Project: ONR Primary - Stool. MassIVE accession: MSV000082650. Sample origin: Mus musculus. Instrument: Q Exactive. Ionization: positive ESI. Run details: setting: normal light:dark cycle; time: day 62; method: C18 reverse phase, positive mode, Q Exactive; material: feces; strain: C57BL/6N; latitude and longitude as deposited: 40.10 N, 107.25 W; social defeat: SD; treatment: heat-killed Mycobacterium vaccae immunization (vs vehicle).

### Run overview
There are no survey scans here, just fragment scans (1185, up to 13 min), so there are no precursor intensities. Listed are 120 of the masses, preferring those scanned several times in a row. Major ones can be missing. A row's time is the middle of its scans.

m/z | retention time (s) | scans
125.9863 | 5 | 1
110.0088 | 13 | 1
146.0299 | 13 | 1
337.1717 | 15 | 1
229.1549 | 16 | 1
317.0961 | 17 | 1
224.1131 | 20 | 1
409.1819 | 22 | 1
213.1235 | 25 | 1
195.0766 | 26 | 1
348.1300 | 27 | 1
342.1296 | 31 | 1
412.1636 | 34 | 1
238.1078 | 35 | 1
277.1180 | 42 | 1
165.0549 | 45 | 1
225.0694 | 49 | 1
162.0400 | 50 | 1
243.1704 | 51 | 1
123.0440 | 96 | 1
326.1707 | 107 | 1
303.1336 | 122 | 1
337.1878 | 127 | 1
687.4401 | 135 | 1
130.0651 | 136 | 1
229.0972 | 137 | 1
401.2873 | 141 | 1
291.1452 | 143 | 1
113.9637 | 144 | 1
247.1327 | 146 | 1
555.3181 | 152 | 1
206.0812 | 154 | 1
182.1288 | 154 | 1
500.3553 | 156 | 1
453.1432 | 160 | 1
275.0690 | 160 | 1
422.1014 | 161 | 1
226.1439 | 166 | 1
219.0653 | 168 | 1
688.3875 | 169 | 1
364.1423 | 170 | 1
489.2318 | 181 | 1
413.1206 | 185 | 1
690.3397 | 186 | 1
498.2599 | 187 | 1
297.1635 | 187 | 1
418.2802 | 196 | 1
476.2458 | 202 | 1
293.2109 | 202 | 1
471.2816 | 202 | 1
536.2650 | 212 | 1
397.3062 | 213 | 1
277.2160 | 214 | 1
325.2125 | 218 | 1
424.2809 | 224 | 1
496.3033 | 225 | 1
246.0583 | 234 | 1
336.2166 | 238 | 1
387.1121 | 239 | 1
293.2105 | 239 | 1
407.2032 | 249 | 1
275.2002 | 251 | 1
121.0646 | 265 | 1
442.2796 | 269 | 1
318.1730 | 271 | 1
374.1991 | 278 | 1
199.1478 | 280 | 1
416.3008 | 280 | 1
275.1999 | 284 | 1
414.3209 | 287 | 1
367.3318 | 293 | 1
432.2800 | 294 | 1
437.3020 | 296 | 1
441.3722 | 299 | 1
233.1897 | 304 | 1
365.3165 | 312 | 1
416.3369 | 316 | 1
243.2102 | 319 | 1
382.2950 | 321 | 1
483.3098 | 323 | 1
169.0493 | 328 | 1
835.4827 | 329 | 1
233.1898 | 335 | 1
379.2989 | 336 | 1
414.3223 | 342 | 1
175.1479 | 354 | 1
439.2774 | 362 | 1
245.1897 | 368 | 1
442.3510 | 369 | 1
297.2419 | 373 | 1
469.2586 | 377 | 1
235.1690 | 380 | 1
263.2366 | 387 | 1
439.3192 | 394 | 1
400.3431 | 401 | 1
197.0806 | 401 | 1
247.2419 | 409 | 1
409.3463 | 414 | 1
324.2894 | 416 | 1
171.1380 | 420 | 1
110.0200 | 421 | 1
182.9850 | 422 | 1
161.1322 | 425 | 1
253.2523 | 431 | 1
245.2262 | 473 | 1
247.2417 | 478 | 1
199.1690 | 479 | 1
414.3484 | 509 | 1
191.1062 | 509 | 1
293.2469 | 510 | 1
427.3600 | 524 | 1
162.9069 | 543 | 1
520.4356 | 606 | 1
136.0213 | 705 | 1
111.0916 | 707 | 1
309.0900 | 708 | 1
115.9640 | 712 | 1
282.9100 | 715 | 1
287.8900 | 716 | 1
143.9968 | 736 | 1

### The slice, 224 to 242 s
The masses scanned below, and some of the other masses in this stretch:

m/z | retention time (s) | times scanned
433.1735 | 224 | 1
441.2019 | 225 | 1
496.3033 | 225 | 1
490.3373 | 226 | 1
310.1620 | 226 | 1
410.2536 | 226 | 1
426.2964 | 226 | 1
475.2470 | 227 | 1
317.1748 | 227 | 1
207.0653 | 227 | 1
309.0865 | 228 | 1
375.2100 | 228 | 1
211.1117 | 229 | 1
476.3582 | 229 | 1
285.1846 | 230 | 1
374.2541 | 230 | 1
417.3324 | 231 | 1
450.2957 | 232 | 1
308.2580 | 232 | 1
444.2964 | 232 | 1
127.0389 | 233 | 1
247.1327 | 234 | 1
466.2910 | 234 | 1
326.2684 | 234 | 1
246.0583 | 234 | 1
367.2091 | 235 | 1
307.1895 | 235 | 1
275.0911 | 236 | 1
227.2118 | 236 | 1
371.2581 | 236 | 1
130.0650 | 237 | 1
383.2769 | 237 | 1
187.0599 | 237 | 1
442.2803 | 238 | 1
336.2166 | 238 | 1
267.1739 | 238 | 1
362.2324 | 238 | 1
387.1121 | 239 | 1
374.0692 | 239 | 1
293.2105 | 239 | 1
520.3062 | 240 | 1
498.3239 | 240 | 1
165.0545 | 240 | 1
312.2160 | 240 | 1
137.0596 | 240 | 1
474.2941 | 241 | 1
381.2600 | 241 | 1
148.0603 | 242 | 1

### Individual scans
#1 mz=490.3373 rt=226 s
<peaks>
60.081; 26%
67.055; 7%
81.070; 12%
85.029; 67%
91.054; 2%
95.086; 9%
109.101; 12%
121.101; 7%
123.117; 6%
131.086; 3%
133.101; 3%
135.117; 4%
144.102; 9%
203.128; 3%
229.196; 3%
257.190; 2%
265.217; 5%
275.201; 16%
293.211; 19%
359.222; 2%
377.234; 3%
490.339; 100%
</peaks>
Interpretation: Tentatively the lipid CAR 18:1;O4 (C25H47NO8, [M+H]+). (p = 0.86).
Annotated peaks: 490.339 precursor; 265.217 C17H29O2+; 144.102 C7H14NO2+; 135.117 C10H15+; 133.101 C10H13+; 123.117 C9H15+; 121.101 C9H13+; 109.101 C8H13+; 95.086 C7H11+; 85.029 C4H5O2+; 81.070 C6H9+; 67.055 C5H7+; 60.081 C3H10N+

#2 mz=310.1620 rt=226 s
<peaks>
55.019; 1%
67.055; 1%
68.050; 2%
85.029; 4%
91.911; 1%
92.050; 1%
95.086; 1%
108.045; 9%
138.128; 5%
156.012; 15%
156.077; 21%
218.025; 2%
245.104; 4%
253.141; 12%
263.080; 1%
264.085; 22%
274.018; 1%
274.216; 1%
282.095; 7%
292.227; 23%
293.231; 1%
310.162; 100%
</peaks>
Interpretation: Best ion formula, uncertain: C14H25NNaO5+. Another ion of the same compound would help confirm this.

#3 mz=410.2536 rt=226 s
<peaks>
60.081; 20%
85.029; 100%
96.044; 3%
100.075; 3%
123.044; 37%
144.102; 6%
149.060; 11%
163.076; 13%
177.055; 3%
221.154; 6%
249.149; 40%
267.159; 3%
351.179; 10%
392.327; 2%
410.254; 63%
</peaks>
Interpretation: Fragments are those of a acylcarnitine. Mass fits CAR 15:4;O2, C22H35NO6, as [M+H]+.
Annotated peaks: 410.254 precursor; 351.179 C19H27O6+ (C3H9N lost); 249.149 C15H21O3+; 221.154 C14H21O2+; 163.076 C10H11O2+; 149.060 C9H9O2+; 144.102 C7H14NO2+; 123.044 C7H7O2+; 85.029 C4H5O2+; 60.081 C3H10N+

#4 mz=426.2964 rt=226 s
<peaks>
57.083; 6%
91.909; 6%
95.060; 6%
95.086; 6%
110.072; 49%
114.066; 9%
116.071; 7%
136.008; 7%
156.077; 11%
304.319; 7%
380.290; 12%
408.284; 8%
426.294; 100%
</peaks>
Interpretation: Best ion formula, uncertain: C22H40N3O5+. A better scan would help confirm this. (p = 0.72).
Annotated peaks: 426.294 precursor; 380.290 C21H38N3O3+ (CH2O2 lost); 156.077 C6H10N3O2+; 116.071 C5H10NO2+; 114.066 C4H8N3O+; 110.072 C5H8N3+; 95.086 C7H11+; 95.060 C5H7N2+

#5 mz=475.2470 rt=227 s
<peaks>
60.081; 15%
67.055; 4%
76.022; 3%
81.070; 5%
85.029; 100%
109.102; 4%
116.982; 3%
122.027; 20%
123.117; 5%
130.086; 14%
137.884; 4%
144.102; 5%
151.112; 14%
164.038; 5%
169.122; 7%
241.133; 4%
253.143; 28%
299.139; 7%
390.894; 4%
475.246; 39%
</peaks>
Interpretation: C22H39N2O7S+; most likely C22H38N2O7S as [M+H]+. No structure assigned. (p = 0.77).
Ranked candidates for C22H38N2O7S [M+H]+: CCCCCC=CC(CC(=O)OC(CC(=O)[O-])C[N+](C)(C)C)SCC(NC(C)=O)C(=O)O (in silico) 0.15; not listed 0.85
Annotated peaks: 475.246 precursor; 253.143 C14H21O4+; 241.133 C15H17N2O+; 169.122 C10H17O2+; 164.038 C5H10NO3S+; 151.112 C10H15O+; 144.102 C7H14NO2+; 130.086 C6H12NO2+; 123.117 C9H15+; 122.027 C3H8NO2S+; 85.029 C4H5O2+; 81.070 C6H9+; 67.055 C5H7+; 60.081 C3H10N+

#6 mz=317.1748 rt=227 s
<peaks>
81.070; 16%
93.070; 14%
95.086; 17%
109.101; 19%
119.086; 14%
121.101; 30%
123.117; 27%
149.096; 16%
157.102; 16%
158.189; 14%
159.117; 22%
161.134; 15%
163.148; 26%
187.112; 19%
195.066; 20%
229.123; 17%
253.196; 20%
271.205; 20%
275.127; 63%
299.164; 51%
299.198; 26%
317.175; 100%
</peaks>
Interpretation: Composition C19H25O4+; not identified further. (p = 1.00).
Annotated peaks: 317.175 precursor; 299.164 C19H23O3+ (H2O lost); 275.127 C16H19O4+ (C3H6 lost); 229.123 C15H17O2+ (C4H8O2 lost); 195.066 C10H11O4+; 187.112 C13H15O+; 163.148 C12H19+; 159.117 C12H15+; 149.096 C10H13O+; 123.117 C9H15+; 121.101 C9H13+; 119.086 C9H11+; 109.101 C8H13+; 95.086 C7H11+; 93.070 C7H9+; 81.070 C6H9+

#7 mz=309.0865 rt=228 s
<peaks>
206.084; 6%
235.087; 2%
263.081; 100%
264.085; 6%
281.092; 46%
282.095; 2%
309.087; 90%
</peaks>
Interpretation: [M+H]+ of C17H12N2O4, probably Flazin, O=C(O)c1cc2c([nH]c3ccccc32)c(-c2ccc(CO)o2)n1. (p = 0.75).
Ranked candidates for C17H12N2O4 [M+H]+: Flazin, O=C(O)c1cc2c([nH]c3ccccc32)c(-c2ccc(CO)o2)n1 0.75; not listed 0.25
Annotated peaks: 309.087 precursor; 281.092 C16H13N2O3+ (CO lost); 263.081 C16H11N2O2+ (CH2O2 lost)

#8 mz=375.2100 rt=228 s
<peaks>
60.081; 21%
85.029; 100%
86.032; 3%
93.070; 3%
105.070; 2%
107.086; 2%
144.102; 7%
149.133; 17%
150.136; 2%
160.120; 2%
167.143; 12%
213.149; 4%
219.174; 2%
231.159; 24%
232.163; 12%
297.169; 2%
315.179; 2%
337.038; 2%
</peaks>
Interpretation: By mass alone: 167.143 C11H19O+, 149.133 C11H17+, 85.029 C4H5O2+, 60.081 C3H10N+. Often a marker: 85.029 (the acylcarnitine marker); isomers are possible. Formula candidates: C21H31N2O2S+, score 0.24.

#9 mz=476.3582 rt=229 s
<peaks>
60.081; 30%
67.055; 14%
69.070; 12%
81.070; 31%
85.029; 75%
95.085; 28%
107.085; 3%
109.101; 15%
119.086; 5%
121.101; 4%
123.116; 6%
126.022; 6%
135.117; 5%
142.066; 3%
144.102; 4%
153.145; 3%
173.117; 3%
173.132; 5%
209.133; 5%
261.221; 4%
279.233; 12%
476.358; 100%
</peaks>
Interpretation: Tentatively the lipid CAR 18:0;O3 (C25H49NO7, [M+H]+). (p = 0.79).
Annotated peaks: 476.358 precursor; 261.221 C18H29O+; 209.133 C16H17+; 173.132 C13H17+; 173.117 C9H17O3+; 144.102 C7H14NO2+; 142.066 C10H8N+; 135.117 C10H15+; 123.116 C9H15+; 121.101 C9H13+; 119.086 C9H11+; 109.101 C8H13+; 107.085 C8H11+; 95.085 C7H11+; 85.029 C4H5O2+; 81.070 C6H9+; 69.070 C5H9+; 67.055 C5H7+; 60.081 C3H10N+

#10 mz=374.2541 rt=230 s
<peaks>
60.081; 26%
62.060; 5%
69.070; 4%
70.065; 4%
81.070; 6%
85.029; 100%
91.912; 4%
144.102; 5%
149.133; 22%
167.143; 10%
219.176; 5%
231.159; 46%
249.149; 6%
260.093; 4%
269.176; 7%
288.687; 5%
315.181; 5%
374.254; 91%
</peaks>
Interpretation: [M+H]+ of CAR 12:1;O2, C19H35NO6 (rule-based lipid annotation). The places of the oxygens and of any double bond are not determined.
Annotated peaks: 374.254 precursor; 315.181 C16H27O6+ (C3H9N lost); 269.176 C15H25O4+; 231.159 C12H23O4+; 167.143 C11H19O+; 149.133 C11H17+; 144.102 C7H14NO2+; 85.029 C4H5O2+; 81.070 C6H9+; 69.070 C5H9+; 62.060 C2H8NO+; 60.081 C3H10N+

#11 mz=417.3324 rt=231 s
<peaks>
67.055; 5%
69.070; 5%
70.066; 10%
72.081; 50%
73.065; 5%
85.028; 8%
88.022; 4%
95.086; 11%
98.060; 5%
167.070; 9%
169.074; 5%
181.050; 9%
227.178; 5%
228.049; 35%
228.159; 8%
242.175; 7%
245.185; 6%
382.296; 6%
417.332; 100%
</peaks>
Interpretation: Best ion formula, uncertain: C22H45N2O5+. A better scan would help confirm this. (p = 0.86).
Annotated peaks: 417.332 precursor; 382.296 C22H40NO4+ (H2O + NH3 lost); 245.185 C12H25N2O3+; 242.175 C13H24NO3+; 228.159 C12H22NO3+; 181.050 C9H9O4+; 167.070 C9H11O3+; 98.060 C5H8NO+; 95.086 C7H11+; 85.028 C4H5O2+; 73.065 C4H9O+; 72.081 C4H10N+; 70.066 C4H8N+; 69.070 C5H9+; 67.055 C5H7+

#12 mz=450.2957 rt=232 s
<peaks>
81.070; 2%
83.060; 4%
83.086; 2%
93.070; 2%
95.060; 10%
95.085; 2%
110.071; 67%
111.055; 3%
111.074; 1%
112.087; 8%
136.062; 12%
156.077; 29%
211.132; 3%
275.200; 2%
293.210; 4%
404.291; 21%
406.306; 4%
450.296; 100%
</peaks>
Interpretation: C24H40N3O5+; most likely C24H39N3O5 as [M+H]+. No structure assigned. (p = 0.76). Likely class: Carboxylic acids and derivatives.
Annotated peaks: 450.296 precursor; 406.306 C23H40N3O3+ (CO2 lost); 404.291 C23H38N3O3+ (CH2O2 lost); 293.210 C18H29O3+; 211.132 C12H19O3+; 156.077 C6H10N3O2+; 112.087 C5H10N3+; 111.055 C5H7N2O+; 110.071 C5H8N3+; 95.060 C5H7N2+; 83.060 C4H7N2+

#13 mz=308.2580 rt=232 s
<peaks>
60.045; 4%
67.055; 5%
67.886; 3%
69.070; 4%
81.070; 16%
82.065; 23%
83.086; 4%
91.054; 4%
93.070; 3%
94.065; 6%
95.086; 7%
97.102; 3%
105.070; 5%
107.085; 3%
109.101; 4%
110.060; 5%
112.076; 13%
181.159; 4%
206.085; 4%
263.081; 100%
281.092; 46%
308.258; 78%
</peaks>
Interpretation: Composition C19H34NO2+; not identified further. A better scan would help confirm this. Much of the strong signal is not assigned to this ion.

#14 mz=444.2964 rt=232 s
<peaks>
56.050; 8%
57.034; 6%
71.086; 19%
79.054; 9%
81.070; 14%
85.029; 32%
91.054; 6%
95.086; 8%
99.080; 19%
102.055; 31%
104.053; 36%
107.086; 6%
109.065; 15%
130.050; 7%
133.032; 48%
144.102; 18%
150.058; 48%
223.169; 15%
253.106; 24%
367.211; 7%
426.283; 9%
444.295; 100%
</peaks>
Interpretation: By mass alone: 144.102 C7H14NO2+, 130.050 C5H8NO3+, 109.065 C7H9O+, 107.086 C8H11+, 102.055 C4H8NO2+, 99.080 C6H11O+, 95.086 C7H11+, 91.054 C7H7+, 85.029 C4H5O2+, 81.070 C6H9+, 79.054 C6H7+, 71.086 C5H11+, 57.034 C3H5O+, 56.050 C3H6N+.

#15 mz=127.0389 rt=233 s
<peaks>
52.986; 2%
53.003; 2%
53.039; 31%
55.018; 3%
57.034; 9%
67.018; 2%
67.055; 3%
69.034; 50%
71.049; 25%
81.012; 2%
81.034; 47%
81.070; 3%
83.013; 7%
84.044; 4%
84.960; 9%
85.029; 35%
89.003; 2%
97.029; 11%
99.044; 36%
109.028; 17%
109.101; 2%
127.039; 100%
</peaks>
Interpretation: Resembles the [M+H-H2O]+ spectrum of Monomethyl glutaric acid (COC(=O)CCCC(=O)O, m/z 129.0546); the precursor differs by -H2. 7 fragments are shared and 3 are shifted. Ion formula C6H7O3+. Treat the relationship as a lead only.
Annotated peaks: 127.039 precursor; 109.028 C6H5O2+ (H2O lost); 99.044 C5H7O2+ (CO lost); 97.029 C5H5O2+ (CH2O lost); 85.029 C4H5O2+ (C2H2O lost); 83.013 C4H3O2+ (C2H4O lost); 81.034 C5H5O+ (CH2O2 lost); 71.049 C4H7O+ (C2O2 lost); 69.034 C4H5O+ (C2H2O2 lost); 67.018 C4H3O+ (C2H4O2 lost); 57.034 C3H5O+ (C3H2O2 lost); 55.018 C3H3O+ (C3H4O2 lost); 53.039 C4H5+ (C2H2O3 lost); 53.003 C3HO+ (C3H6O2 lost)

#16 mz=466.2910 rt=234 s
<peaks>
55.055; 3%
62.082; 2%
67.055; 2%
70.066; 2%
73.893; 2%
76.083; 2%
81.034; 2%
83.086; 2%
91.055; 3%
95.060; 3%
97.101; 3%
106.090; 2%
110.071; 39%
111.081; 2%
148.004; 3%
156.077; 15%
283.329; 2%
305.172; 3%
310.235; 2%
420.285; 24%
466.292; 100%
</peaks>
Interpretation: Mass differences fit CH2O2 to 420.285. Formula candidates: C24H40N3O6+, score 0.83. Top candidate: [M+H]+ of C24H39N3O6. Under C24H40N3O6+: fragments: 420.285 C23H38N3O4+, 310.235 C13H32N3O5+, 156.077 C6H10N3O2+, 111.081 C7H11O+, 110.071 C5H8N3+, 97.101 C7H13+, 95.060 C5H7N2+, 91.055 C7H7+, 83.086 C6H11+, 81.034 C5H5O+, 70.066 C4H8N+, 67.055 C5H7+, 55.055 C4H7+.

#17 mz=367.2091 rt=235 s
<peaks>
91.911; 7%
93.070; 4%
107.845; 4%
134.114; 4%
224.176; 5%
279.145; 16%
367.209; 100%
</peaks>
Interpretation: Best ion formula, uncertain: C18H32NaO6+. A better scan would help confirm this.

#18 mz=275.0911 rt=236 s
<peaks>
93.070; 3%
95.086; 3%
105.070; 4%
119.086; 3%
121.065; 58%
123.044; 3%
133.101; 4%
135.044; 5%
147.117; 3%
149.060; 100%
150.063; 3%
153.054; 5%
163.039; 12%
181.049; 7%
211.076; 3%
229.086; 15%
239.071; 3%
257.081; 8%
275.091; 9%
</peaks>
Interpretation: C15H15O5+; most likely C15H14O5 as [M+H]+. No structure assigned. (p = 0.99). Likely class: Stilbenes.
Ranked candidates for C15H14O5 [M+H]+: 6'-Hydroxy-O-desmethylangolensin, CC(C(=O)c1c(O)cc(O)cc1O)c1ccc(O)cc1 0.27; 3'-Hydroxy-O-desmethylangolensin, CC(C(=O)c1ccc(O)c(O)c1O)c1ccc(O)cc1 0.17; 5'-Hydroxy-O-desmethylangolensin, CC(C(=O)c1cc(O)c(O)cc1O)c1ccc(O)cc1 0.14; 2,5-dihydroxy-4-[1-(4-hydroxyphenyl)ethyl]benzoic acid, CC(c1ccc(O)cc1)c1cc(O)c(C(=O)O)cc1O 0.04; not listed 0.38
Annotated peaks: 275.091 precursor; 257.081 C15H13O4+ (H2O lost); 229.086 C14H13O3+ (CH2O2 lost); 181.049 C9H9O4+ (C6H6O lost); 163.039 C9H7O3+; 153.054 C8H9O3+; 149.060 C9H9O2+; 135.044 C8H7O2+; 121.065 C8H9O+

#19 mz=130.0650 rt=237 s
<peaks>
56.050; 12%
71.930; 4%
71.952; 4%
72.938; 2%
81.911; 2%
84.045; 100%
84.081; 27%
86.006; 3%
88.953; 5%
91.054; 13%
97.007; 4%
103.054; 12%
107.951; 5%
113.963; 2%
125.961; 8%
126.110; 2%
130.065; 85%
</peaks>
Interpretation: Best ion formula, uncertain: C9H8N+.

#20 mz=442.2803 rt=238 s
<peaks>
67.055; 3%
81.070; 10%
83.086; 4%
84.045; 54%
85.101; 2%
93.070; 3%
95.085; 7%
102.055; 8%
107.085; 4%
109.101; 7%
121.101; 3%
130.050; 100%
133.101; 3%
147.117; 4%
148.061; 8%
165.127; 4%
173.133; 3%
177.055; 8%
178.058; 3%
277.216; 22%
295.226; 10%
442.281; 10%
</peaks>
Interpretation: C23H40NO7+; most likely C23H39NO7 as [M+H]+. No structure assigned. (p = 0.88). Likely class: Carboxylic acids and derivatives.
Annotated peaks: 442.281 precursor; 295.226 C18H31O3+; 277.216 C18H29O2+; 177.055 C10H9O3+; 165.127 C11H17O+; 148.061 C5H10NO4+; 130.050 C5H8NO3+; 109.101 C8H13+; 107.085 C8H11+; 102.055 C4H8NO2+; 95.085 C7H11+; 84.045 C4H6NO+; 81.070 C6H9+

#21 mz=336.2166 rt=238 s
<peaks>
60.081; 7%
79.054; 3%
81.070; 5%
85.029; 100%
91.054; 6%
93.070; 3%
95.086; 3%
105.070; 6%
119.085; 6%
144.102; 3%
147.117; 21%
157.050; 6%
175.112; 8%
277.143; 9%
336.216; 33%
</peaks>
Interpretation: Composition C19H30NO4+; not identified further. (p = 1.00). Likely class: Fatty Acyls.
Annotated peaks: 336.216 precursor; 277.143 C16H21O4+ (C3H9N lost); 175.112 C12H15O+; 157.050 C7H9O4+; 147.117 C11H15+; 119.085 C9H11+; 105.070 C8H9+; 91.054 C7H7+; 85.029 C4H5O2+; 81.070 C6H9+; 60.081 C3H10N+

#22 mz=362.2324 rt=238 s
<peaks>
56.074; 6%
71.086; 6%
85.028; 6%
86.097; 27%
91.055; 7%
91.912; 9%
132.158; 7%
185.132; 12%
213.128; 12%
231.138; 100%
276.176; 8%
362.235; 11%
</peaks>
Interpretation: The ion is best explained as C21H32NO4+.
Annotated peaks: 362.235 precursor; 231.138 C15H19O2+; 213.128 C15H17O+; 185.132 C14H17+; 91.055 C7H7+; 86.097 C5H12N+; 85.028 C4H5O2+; 71.086 C5H11+

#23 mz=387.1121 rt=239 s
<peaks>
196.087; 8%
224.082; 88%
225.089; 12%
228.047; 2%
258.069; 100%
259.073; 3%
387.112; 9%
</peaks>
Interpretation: Mass differences fit C5H7NO3 to 258.069. Formula candidates: C18H19N4O4S+, score 0.76. Top candidate: [M+H]+ of C18H18N4O4S. Under C18H19N4O4S+: assigned ions: 258.069 C13H12N3OS+, 224.082 C13H10N3O+, 196.087 C12H10N3+.

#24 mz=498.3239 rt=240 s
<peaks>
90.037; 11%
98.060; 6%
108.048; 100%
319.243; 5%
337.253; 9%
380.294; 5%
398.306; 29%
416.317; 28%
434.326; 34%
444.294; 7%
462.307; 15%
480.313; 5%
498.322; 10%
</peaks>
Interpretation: C27H48NO5S+; most likely C27H47NO5S as [M+H]+. No structure assigned. (p = 0.95). Likely class: Steroids and steroid derivatives.
Ranked candidates for C27H47NO5S [M+H]+: CC(CCC(=O)NCCS(C)=O)C1CCC2C3C(O)CC4CC(O)CCC4(C)C3CC(O)C12C 0.19; CC(CCC(=O)NCCS(C)=O)C1CCC2C3C(O)C(O)C4CC(O)CCC4(C)C3CCC12C (in silico) 0.11; not listed 0.70
Annotated peaks: 498.322 precursor; 480.313 C27H46NO4S+ (H2O lost); 444.294 C27H42NO2S+ (3 H2O lost); 434.326 C26H44NO4+ (CH4OS lost); 416.317 C26H42NO3+; 398.306 C26H40NO2+; 380.294 C26H38NO+; 337.253 C24H33O+; 319.243 C24H31+; 108.048 C3H10NOS+; 98.060 C5H8NO+; 90.037 C3H8NS+

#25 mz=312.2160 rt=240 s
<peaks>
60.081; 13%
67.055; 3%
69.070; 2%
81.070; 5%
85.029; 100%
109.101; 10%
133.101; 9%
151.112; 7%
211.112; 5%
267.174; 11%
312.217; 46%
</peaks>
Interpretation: acylcarnitine; CAR 10:2; C17H29NO4; [M+H]+.
Annotated peaks: 312.217 precursor; 151.112 C10H15O+; 133.101 C10H13+; 109.101 C8H13+; 85.029 C4H5O2+; 81.070 C6H9+; 60.081 C3H10N+

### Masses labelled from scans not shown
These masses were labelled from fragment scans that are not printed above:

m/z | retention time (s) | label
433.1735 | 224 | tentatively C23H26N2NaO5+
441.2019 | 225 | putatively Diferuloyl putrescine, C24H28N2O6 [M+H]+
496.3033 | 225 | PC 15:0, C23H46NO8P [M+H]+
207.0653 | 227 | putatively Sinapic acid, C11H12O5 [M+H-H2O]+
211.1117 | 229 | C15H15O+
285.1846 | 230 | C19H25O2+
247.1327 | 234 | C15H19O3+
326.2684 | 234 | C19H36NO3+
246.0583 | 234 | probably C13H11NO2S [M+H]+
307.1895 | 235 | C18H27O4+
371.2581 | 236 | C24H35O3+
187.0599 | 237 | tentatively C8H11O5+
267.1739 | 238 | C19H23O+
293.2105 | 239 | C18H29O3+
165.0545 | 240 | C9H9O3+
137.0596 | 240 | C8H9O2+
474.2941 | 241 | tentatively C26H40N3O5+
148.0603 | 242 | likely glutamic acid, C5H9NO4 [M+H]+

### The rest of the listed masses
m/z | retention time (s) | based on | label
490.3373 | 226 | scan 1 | tentatively CAR 18:1;O4, C25H47NO8 [M+H]+
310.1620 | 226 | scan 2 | tentatively C14H25NNaO5+
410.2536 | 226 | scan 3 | CAR 15:4;O2, C22H35NO6 [M+H]+
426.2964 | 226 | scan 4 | tentatively C22H40N3O5+
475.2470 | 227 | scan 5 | probably C22H38N2O7S [M+H]+
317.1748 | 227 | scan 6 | C19H25O4+
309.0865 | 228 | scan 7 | likely Flazin, C17H12N2O4 [M+H]+
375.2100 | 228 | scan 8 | unlabelled
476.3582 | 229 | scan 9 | tentatively CAR 18:0;O3, C25H49NO7 [M+H]+
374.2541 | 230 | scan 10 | CAR 12:1;O2, C19H35NO6 [M+H]+
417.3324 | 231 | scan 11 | tentatively C22H45N2O5+
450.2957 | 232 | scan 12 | probably C24H39N3O5 [M+H]+
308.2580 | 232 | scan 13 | probably C19H34NO2+ (the spectrum may be mixed)
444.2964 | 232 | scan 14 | unlabelled
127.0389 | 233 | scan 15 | C6H7O3+
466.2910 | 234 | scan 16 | unlabelled
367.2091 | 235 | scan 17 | tentatively C18H32NaO6+
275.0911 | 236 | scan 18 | probably C15H14O5 [M+H]+
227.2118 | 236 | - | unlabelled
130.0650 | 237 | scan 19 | tentatively C9H8N+
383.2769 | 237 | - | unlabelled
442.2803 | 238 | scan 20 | probably C23H39NO7 [M+H]+
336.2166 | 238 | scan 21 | C19H30NO4+
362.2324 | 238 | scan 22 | C21H32NO4+
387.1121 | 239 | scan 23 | unlabelled
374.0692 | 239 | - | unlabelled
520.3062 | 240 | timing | probably [M+Na]+ of the molecule that gives 498.3239 (C27H47NO5S)
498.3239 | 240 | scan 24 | probably C27H47NO5S [M+H]+
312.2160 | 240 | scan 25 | CAR 10:2, C17H29NO4 [M+H]+
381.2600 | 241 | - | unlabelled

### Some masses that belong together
- At 240 s, 2 masses probably come from one molecule, C27H47NO5S: 498.3239 [M+H]+ and 520.3062 [M+Na]+.